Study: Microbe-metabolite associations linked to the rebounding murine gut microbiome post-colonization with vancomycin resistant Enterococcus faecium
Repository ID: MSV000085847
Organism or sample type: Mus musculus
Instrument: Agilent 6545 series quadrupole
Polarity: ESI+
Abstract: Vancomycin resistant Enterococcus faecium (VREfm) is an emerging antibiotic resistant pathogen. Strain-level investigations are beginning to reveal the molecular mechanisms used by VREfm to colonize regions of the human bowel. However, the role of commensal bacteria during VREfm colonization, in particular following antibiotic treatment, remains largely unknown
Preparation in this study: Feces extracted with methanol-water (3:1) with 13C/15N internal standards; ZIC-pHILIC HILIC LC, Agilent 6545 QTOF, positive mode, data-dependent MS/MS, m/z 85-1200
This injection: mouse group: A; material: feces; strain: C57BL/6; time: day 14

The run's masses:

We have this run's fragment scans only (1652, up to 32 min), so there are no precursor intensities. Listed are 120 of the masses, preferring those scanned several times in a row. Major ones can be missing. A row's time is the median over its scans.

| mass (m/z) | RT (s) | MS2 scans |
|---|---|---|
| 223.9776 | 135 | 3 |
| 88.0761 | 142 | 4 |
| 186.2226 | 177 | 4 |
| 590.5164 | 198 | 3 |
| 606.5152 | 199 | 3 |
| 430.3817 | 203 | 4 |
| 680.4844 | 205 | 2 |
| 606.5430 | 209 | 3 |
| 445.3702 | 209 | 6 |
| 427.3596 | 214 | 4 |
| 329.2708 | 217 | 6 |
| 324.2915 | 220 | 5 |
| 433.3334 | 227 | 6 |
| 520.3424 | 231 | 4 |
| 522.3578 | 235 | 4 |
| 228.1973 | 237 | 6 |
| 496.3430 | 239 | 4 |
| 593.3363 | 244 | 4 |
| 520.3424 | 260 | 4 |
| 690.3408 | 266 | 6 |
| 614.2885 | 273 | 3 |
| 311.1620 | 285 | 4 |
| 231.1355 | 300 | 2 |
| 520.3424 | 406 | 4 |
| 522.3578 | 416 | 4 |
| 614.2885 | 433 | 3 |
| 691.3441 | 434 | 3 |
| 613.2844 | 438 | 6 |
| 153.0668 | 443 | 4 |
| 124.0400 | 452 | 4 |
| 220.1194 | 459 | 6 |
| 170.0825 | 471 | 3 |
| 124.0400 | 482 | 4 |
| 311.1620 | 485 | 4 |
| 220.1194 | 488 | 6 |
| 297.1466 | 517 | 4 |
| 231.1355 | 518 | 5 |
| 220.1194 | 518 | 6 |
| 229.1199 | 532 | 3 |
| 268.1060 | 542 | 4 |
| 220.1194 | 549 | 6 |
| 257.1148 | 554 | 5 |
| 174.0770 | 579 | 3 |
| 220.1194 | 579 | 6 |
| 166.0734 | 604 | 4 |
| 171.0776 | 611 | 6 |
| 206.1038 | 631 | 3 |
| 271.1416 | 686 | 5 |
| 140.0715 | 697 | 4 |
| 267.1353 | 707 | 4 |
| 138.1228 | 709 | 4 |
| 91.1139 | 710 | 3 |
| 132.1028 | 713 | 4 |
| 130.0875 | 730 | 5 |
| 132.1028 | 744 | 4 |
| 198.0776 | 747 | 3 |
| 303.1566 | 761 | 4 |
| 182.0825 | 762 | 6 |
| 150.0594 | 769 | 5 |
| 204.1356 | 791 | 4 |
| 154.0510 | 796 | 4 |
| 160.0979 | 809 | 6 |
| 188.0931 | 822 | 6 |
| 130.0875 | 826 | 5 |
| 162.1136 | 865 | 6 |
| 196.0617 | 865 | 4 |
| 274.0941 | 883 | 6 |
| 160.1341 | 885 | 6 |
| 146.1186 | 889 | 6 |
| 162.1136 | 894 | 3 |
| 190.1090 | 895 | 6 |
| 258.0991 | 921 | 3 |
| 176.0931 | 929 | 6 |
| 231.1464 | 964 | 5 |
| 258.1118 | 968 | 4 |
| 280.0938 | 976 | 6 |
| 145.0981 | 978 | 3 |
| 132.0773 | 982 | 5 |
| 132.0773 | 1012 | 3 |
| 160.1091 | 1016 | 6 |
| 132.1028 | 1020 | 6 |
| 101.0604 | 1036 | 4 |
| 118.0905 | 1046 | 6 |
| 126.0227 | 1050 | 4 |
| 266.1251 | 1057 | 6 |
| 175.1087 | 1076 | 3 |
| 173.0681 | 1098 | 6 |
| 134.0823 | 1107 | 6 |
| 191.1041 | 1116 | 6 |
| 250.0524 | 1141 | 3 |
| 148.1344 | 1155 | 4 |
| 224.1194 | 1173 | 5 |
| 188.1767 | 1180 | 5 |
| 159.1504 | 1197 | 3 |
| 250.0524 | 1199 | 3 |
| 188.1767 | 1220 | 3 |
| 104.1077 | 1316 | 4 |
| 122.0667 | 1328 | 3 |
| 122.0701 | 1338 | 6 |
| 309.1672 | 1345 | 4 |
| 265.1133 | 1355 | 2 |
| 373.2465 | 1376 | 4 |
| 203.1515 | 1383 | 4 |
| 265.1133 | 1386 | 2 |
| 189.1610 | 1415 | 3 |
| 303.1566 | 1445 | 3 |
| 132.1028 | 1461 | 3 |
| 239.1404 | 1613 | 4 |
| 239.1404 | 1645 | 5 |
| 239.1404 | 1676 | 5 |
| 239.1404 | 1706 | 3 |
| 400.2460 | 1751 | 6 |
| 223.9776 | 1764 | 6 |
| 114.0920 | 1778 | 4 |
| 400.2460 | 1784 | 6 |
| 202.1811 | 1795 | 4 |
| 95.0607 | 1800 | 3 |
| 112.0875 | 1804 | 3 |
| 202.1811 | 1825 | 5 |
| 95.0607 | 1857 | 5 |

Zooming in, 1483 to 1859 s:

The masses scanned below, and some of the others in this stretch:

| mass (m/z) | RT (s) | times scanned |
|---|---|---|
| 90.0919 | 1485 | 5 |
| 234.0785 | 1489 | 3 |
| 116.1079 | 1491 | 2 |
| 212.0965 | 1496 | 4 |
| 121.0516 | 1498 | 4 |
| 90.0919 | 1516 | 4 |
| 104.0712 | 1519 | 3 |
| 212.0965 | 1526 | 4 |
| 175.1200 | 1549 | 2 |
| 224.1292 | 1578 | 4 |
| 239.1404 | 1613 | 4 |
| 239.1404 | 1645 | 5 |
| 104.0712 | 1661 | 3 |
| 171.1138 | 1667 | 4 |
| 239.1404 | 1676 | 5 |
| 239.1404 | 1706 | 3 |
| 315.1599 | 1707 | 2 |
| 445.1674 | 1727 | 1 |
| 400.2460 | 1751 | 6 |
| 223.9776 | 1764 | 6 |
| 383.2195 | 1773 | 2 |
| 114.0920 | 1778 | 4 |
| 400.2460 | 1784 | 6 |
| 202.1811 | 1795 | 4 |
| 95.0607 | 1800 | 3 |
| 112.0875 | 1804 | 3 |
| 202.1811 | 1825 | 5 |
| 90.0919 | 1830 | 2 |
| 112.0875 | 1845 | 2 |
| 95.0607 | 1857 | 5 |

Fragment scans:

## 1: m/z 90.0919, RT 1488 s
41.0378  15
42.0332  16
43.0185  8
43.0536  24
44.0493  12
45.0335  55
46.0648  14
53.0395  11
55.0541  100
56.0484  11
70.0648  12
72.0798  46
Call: Tentatively Dimethylethanolamine, CN(C)CCO (C4H11NO, [M+H]+). (p = 0.57).
Peak formulas, by exact mass: 41.0378: C3H5+; 42.0332: C2H4N+; 43.0185: C2H3O+; 43.0536: C3H7+ (loss of CH5NO); 44.0493: C2H6N+ (loss of C2H6O); 45.0335: C2H5O+ (loss of C2H7N); 46.0648: C2H8N+ (loss of C2H4O); 55.0541: C4H7+ (loss of H2O + NH3); 56.0484: C3H6N+; 72.0798: C4H10N+ (loss of H2O)
Chance of each structure for C4H11NO [M+H]+: Dimethylethanolamine, CN(C)CCO 0.57; 3-aminobutan-2-ol, CC(N)C(C)O 0.15; other 0.28

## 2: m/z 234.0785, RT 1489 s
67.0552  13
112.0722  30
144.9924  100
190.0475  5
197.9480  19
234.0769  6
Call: Likely formula C7H17NO4S ([M+Na]+, ion C7H17NNaO4S+). This scan alone may not settle the call. (p = 0.90).
Peak formulas, by exact mass: 112.0722: C4H11NNaO+; 144.9924: C3H6NaO3S+ (loss of C4H11NO); 234.0769: C7H17NNaO4S+ (precursor)
Chance of each structure for C7H17NO4S [M+Na]+: C[N+](C)(CCO)CCCS(=O)(=O)[O-] 0.43; other 0.57

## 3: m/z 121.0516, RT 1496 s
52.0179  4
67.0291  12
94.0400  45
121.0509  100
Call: Likely Purine, c1ncc2nc[nH]c2n1 (C5H4N4, [M+H]+). (p = 0.86).
Peak formulas, by exact mass: 52.0179: C3H2N+ (loss of C2H3N3); 67.0291: C3H3N2+ (loss of C2H2N2); 94.0400: C4H4N3+ (loss of HCN); 121.0509: C5H5N4+ (precursor)
Chance of each structure for C5H4N4 [M+H]+: Purine, c1ncc2nc[nH]c2n1 0.86; other 0.14

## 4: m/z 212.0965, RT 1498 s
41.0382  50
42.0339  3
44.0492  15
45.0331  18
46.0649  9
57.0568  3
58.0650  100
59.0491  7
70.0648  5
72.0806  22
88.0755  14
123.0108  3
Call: Likely C[N+](C)(CCO)CCCS(=O)(=O)[O-] (C7H18NO4S, [M]+). (p = 0.81).
Peak formulas, by exact mass: 41.0382: C3H5+; 44.0492: C2H6N+; 45.0331: C2H5O+; 46.0649: C2H8N+; 58.0650: C3H8N+ dimethyliminium; 59.0491: C3H7O+; 70.0648: C4H8N+; 72.0806: C4H10N+; 88.0755: C4H10NO+
Chance of each structure for C7H17NO4S [M]+: C[N+](C)(CCO)CCCS(=O)(=O)[O-] 0.81; other 0.19

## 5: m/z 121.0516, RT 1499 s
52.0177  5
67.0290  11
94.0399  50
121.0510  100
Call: Likely Purine, c1ncc2nc[nH]c2n1 (C5H4N4, [M+H]+). (p = 0.86).
Peak formulas, by exact mass: 52.0177: C3H2N+ (loss of C2H3N3); 67.0290: C3H3N2+ (loss of C2H2N2); 94.0399: C4H4N3+ (loss of HCN); 121.0510: C5H5N4+ (precursor)
Chance of each structure for C5H4N4 [M+H]+: Purine, c1ncc2nc[nH]c2n1 0.86; other 0.14

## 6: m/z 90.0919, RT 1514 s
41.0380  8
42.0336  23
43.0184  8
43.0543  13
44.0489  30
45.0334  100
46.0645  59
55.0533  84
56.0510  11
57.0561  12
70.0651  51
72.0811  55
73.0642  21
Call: Tentatively Dimethylethanolamine, CN(C)CCO (C4H11NO, [M+H]+). (p = 0.57).
Peak formulas, by exact mass: 41.0380: C3H5+; 42.0336: C2H4N+; 43.0184: C2H3O+; 43.0543: C3H7+ (loss of CH5NO); 44.0489: C2H6N+ (loss of C2H6O); 45.0334: C2H5O+ (loss of C2H7N); 46.0645: C2H8N+ (loss of C2H4O); 55.0533: C4H7+ (loss of H2O + NH3); 72.0811: C4H10N+ (loss of H2O); 73.0642: C4H9O+ (loss of NH3)
Chance of each structure for C4H11NO [M+H]+: Dimethylethanolamine, CN(C)CCO 0.57; 3-aminobutan-2-ol, CC(N)C(C)O 0.15; other 0.28

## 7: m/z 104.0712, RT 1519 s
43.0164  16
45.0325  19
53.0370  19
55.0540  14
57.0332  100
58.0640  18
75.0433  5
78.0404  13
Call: The ion is C4H10NO2+. This scan alone may not settle the call. (p = 0.98).
Peak formulas, by exact mass: 45.0325: C2H5O+ (loss of C2H5NO); 57.0332: C3H5O+ (loss of CH5NO); 75.0433: C3H7O2+ (loss of CH3N)

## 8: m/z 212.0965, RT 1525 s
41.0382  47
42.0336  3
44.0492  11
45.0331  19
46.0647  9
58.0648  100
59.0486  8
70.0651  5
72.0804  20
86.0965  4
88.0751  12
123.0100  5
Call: Likely C[N+](C)(CCO)CCCS(=O)(=O)[O-] (C7H18NO4S, [M]+). (p = 0.81).
Peak formulas, by exact mass: 41.0382: C3H5+; 44.0492: C2H6N+; 45.0331: C2H5O+; 46.0647: C2H8N+; 58.0648: C3H8N+ dimethyliminium; 59.0486: C3H7O+; 70.0651: C4H8N+; 72.0804: C4H10N+; 88.0751: C4H10NO+; 123.0100: C3H7O3S+ (loss of C4H11NO)
Chance of each structure for C7H17NO4S [M]+: C[N+](C)(CCO)CCCS(=O)(=O)[O-] 0.81; other 0.19

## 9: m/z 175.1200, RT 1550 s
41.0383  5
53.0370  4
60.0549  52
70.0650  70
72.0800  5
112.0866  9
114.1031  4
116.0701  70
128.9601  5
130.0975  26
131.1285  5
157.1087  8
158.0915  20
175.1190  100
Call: Level 2: Arginine | C6H14N4O2 | [M+H]+ | N=C(N)NCCCC(N)C(=O)O.
Peak formulas, by exact mass: 70.0650: C4H8N+; 72.0800: C4H10N+; 112.0866: C5H10N3+ (loss of CH5NO2); 114.1031: C5H12N3+ (loss of CH3NO2); 116.0701: C5H10NO2+ (loss of CH5N3); 130.0975: C5H12N3O+ (loss of CH3NO); 157.1087: C6H13N4O+ (loss of H2O); 158.0915: C6H12N3O2+ (loss of NH3); 175.1190: C6H15N4O2+ (precursor)

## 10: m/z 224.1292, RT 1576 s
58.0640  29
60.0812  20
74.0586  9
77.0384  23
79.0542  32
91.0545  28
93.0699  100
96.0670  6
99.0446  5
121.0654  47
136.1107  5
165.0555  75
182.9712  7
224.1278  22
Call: The ion is C12H18NO3+. This scan alone may not settle the call. (p = 0.97).
Peak formulas, by exact mass: 60.0812: C3H10N+; 77.0384: C6H5+; 79.0542: C6H7+; 91.0545: C7H7+; 93.0699: C7H9+; 99.0446: C5H7O2+; 121.0654: C8H9O+; 224.1278: C12H18NO3+ (precursor)

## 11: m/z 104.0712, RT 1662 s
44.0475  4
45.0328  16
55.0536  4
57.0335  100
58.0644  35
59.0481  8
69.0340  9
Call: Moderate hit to 3-aminoisobutanoic acid, CC(CN)C(=O)O; C4H9NO2 as [M+H]+. The formula is firmer than the structure.
Peak formulas, by exact mass: 45.0328: C2H5O+ (loss of C2H5NO); 57.0335: C3H5O+ (loss of CH5NO); 58.0644: C3H8N+ (loss of CH2O2); 59.0481: C3H7O+ (loss of CH3NO)

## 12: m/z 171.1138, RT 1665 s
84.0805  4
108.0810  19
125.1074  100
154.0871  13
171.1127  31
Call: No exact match. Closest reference: Levetiracetam acid, CCC(C(=O)O)N1CCCC1=O ([M+H]+ 172.0968), shifted by -0.9840 (+HN -O). Likely C8H14N2O2, observed as [M+H]+. The link is tentative.
Peak formulas, by exact mass: 125.1074: C7H13N2+ (loss of CH2O2); 171.1127: C8H15N2O2+ (precursor)

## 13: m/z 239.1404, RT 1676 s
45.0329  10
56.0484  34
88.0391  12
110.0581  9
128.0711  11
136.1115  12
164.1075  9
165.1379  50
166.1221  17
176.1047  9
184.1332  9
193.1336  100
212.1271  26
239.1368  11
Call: The ion is C12H19N2O3+. (p = 0.98).
Peak formulas, by exact mass: 45.0329: C2H5O+; 56.0484: C3H6N+; 88.0391: C3H6NO2+; 128.0711: C6H10NO2+; 136.1115: C9H14N+; 164.1075: C10H14NO+ (loss of C2H5NO2); 165.1379: C10H17N2+ (loss of C2H2O3); 166.1221: C10H16NO+ (loss of C2H3NO2); 184.1332: C10H18NO2+ (loss of C2HNO); 193.1336: C11H17N2O+ (loss of CH2O2); 212.1271: C11H18NO3+ (loss of HCN); 239.1368: C12H19N2O3+ (precursor)

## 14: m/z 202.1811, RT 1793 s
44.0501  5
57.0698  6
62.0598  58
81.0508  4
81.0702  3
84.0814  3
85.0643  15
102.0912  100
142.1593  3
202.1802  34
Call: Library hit: 4-Hydroxy-1-(2-hydroxyethyl)-2,2,6,6-tetramethylpiperidine; C11H23NO2; [M+H]+; CC1(C)CC(O)CC(C)(C)N1CCO.
Peak formulas, by exact mass: 44.0501: C2H6N+; 57.0698: C4H9+; 62.0598: C2H8NO+; 81.0702: C6H9+; 84.0814: C5H10N+ tetrahydropyridinium (piperidine type); 85.0643: C5H9O+; 102.0912: C5H12NO+; 202.1802: C11H24NO2+ (precursor)

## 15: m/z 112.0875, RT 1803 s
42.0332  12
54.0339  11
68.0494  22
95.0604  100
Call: Putatively Histamine (C5H9N3, [M+H]+): NCCc1c[nH]cn1.
Peak formulas, by exact mass: 42.0332: C2H4N+ (loss of C3H6N2); 54.0339: C3H4N+ (loss of C2H6N2); 68.0494: C4H6N+ (loss of CH4N2); 95.0604: C5H7N2+ (loss of NH3)

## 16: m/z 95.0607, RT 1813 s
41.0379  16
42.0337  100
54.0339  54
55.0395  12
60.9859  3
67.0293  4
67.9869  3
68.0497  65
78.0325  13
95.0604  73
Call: Comes out with scan 15, and together they fit one molecule, C5H9N3, as [M+H]+ there and [M+H-NH3]+ here. The ion is then C5H7N2+.
Peak formulas, by exact mass: 41.0379: C3H5+ (loss of C2H2N2); 42.0337: C2H4N+ (loss of C3H3N); 54.0339: C3H4N+ (loss of C2H3N); 68.0497: C4H6N+ (loss of HCN); 95.0604: C5H7N2+ (precursor)

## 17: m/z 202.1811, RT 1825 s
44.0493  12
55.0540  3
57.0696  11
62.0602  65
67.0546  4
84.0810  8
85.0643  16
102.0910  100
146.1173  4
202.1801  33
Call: Level 2: 4-Hydroxy-1-(2-hydroxyethyl)-2,2,6,6-tetramethylpiperidine | C11H23NO2 | [M+H]+ | CC1(C)CC(O)CC(C)(C)N1CCO.
Peak formulas, by exact mass: 44.0493: C2H6N+; 57.0696: C4H9+; 62.0602: C2H8NO+; 67.0546: C5H7+; 84.0810: C5H10N+ tetrahydropyridinium (piperidine type); 85.0643: C5H9O+; 102.0910: C5H12NO+; 202.1801: C11H24NO2+ (precursor)

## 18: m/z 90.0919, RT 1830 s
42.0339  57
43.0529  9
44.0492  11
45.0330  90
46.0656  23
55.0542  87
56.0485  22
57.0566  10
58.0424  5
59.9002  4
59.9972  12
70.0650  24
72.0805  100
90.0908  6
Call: Tentatively Dimethylethanolamine, CN(C)CCO (C4H11NO, [M+H]+). (p = 0.57).
Peak formulas, by exact mass: 42.0339: C2H4N+; 44.0492: C2H6N+ (loss of C2H6O); 45.0330: C2H5O+ (loss of C2H7N); 46.0656: C2H8N+ (loss of C2H4O); 55.0542: C4H7+ (loss of H2O + NH3); 56.0485: C3H6N+; 72.0805: C4H10N+ (loss of H2O); 90.0908: C4H12NO+ (precursor)
Chance of each structure for C4H11NO [M+H]+: Dimethylethanolamine, CN(C)CCO 0.57; 3-aminobutan-2-ol, CC(N)C(C)O 0.15; other 0.28

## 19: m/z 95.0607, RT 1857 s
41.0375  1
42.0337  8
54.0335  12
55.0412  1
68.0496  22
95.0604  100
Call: The ion is C5H7N2+. (p = 1.00).
Peak formulas, by exact mass: 42.0337: C2H4N+ (loss of C3H3N); 54.0335: C3H4N+ (loss of C2H3N); 68.0496: C4H6N+ (loss of HCN); 95.0604: C5H7N2+ (precursor)

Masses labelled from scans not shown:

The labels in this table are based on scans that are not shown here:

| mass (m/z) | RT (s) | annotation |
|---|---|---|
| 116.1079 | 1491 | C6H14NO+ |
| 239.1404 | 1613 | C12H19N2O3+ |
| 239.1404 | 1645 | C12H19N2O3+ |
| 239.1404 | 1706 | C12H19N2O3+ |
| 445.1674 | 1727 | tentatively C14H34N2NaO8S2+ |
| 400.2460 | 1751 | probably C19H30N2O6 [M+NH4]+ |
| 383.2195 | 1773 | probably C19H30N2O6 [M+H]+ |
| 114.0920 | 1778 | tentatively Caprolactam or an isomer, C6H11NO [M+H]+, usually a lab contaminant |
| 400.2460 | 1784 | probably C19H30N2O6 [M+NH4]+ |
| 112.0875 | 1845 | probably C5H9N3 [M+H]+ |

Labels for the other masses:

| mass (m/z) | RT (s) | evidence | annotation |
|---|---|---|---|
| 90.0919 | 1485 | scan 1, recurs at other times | tentatively Dimethylethanolamine, C4H11NO [M+H]+ (perhaps background, or a peak's tail) |
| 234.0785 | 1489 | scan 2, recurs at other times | probably C7H17NO4S [M+Na]+ (perhaps background, or a peak's tail) |
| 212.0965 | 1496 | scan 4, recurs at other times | likely C[N+](C)(CCO)CCCS(=O)(=O)[O-], C7H18NO4S [M]+, usually a lab contaminant (perhaps background, or a peak's tail) |
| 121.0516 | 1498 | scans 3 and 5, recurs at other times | likely Purine, C5H4N4 [M+H]+ (perhaps background, or a peak's tail) |
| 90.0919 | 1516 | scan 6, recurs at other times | tentatively Dimethylethanolamine, C4H11NO [M+H]+ (perhaps background, or a peak's tail) |
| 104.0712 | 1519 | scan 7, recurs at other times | probably C4H10NO2+ (perhaps background, or a peak's tail) |
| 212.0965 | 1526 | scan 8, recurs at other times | likely C[N+](C)(CCO)CCCS(=O)(=O)[O-], C7H18NO4S [M]+, usually a lab contaminant (perhaps background, or a peak's tail) |
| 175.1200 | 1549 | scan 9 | putatively Arginine, C6H14N4O2 [M+H]+ |
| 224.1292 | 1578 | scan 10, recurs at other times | probably C12H18NO3+ (perhaps background, or a peak's tail) |
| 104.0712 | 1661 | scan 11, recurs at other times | tentatively 3-aminoisobutanoic acid or an isomer, C4H9NO2 [M+H]+ (perhaps background, or a peak's tail) |
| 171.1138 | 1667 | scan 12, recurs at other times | probably C8H14N2O2 [M+H]+ (perhaps background, or a peak's tail) |
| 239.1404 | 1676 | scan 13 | C12H19N2O3+ |
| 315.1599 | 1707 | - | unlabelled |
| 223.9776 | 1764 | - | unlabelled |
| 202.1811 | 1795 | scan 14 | putatively 4-Hydroxy-1-(2-hydroxyethyl)-2,2,6,6-tetramethylpiperidine, C11H23NO2 [M+H]+, usually a lab contaminant |
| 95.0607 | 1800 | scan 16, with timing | probably [M+H-NH3]+ of the molecule that gives 112.0875 (putatively Histamine) |
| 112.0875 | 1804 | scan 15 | putatively Histamine, C5H9N3 [M+H]+ |
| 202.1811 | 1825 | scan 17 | putatively 4-Hydroxy-1-(2-hydroxyethyl)-2,2,6,6-tetramethylpiperidine, C11H23NO2 [M+H]+, usually a lab contaminant |
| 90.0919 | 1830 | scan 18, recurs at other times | tentatively Dimethylethanolamine, C4H11NO [M+H]+ (perhaps background, or a peak's tail) |
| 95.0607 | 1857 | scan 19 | C5H7N2+ |

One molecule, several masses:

- At 1804 s, 2 masses probably come from one molecule, putatively Histamine (C5H9N3): 112.0875 [M+H]+ and 95.0607 [M+H-NH3]+.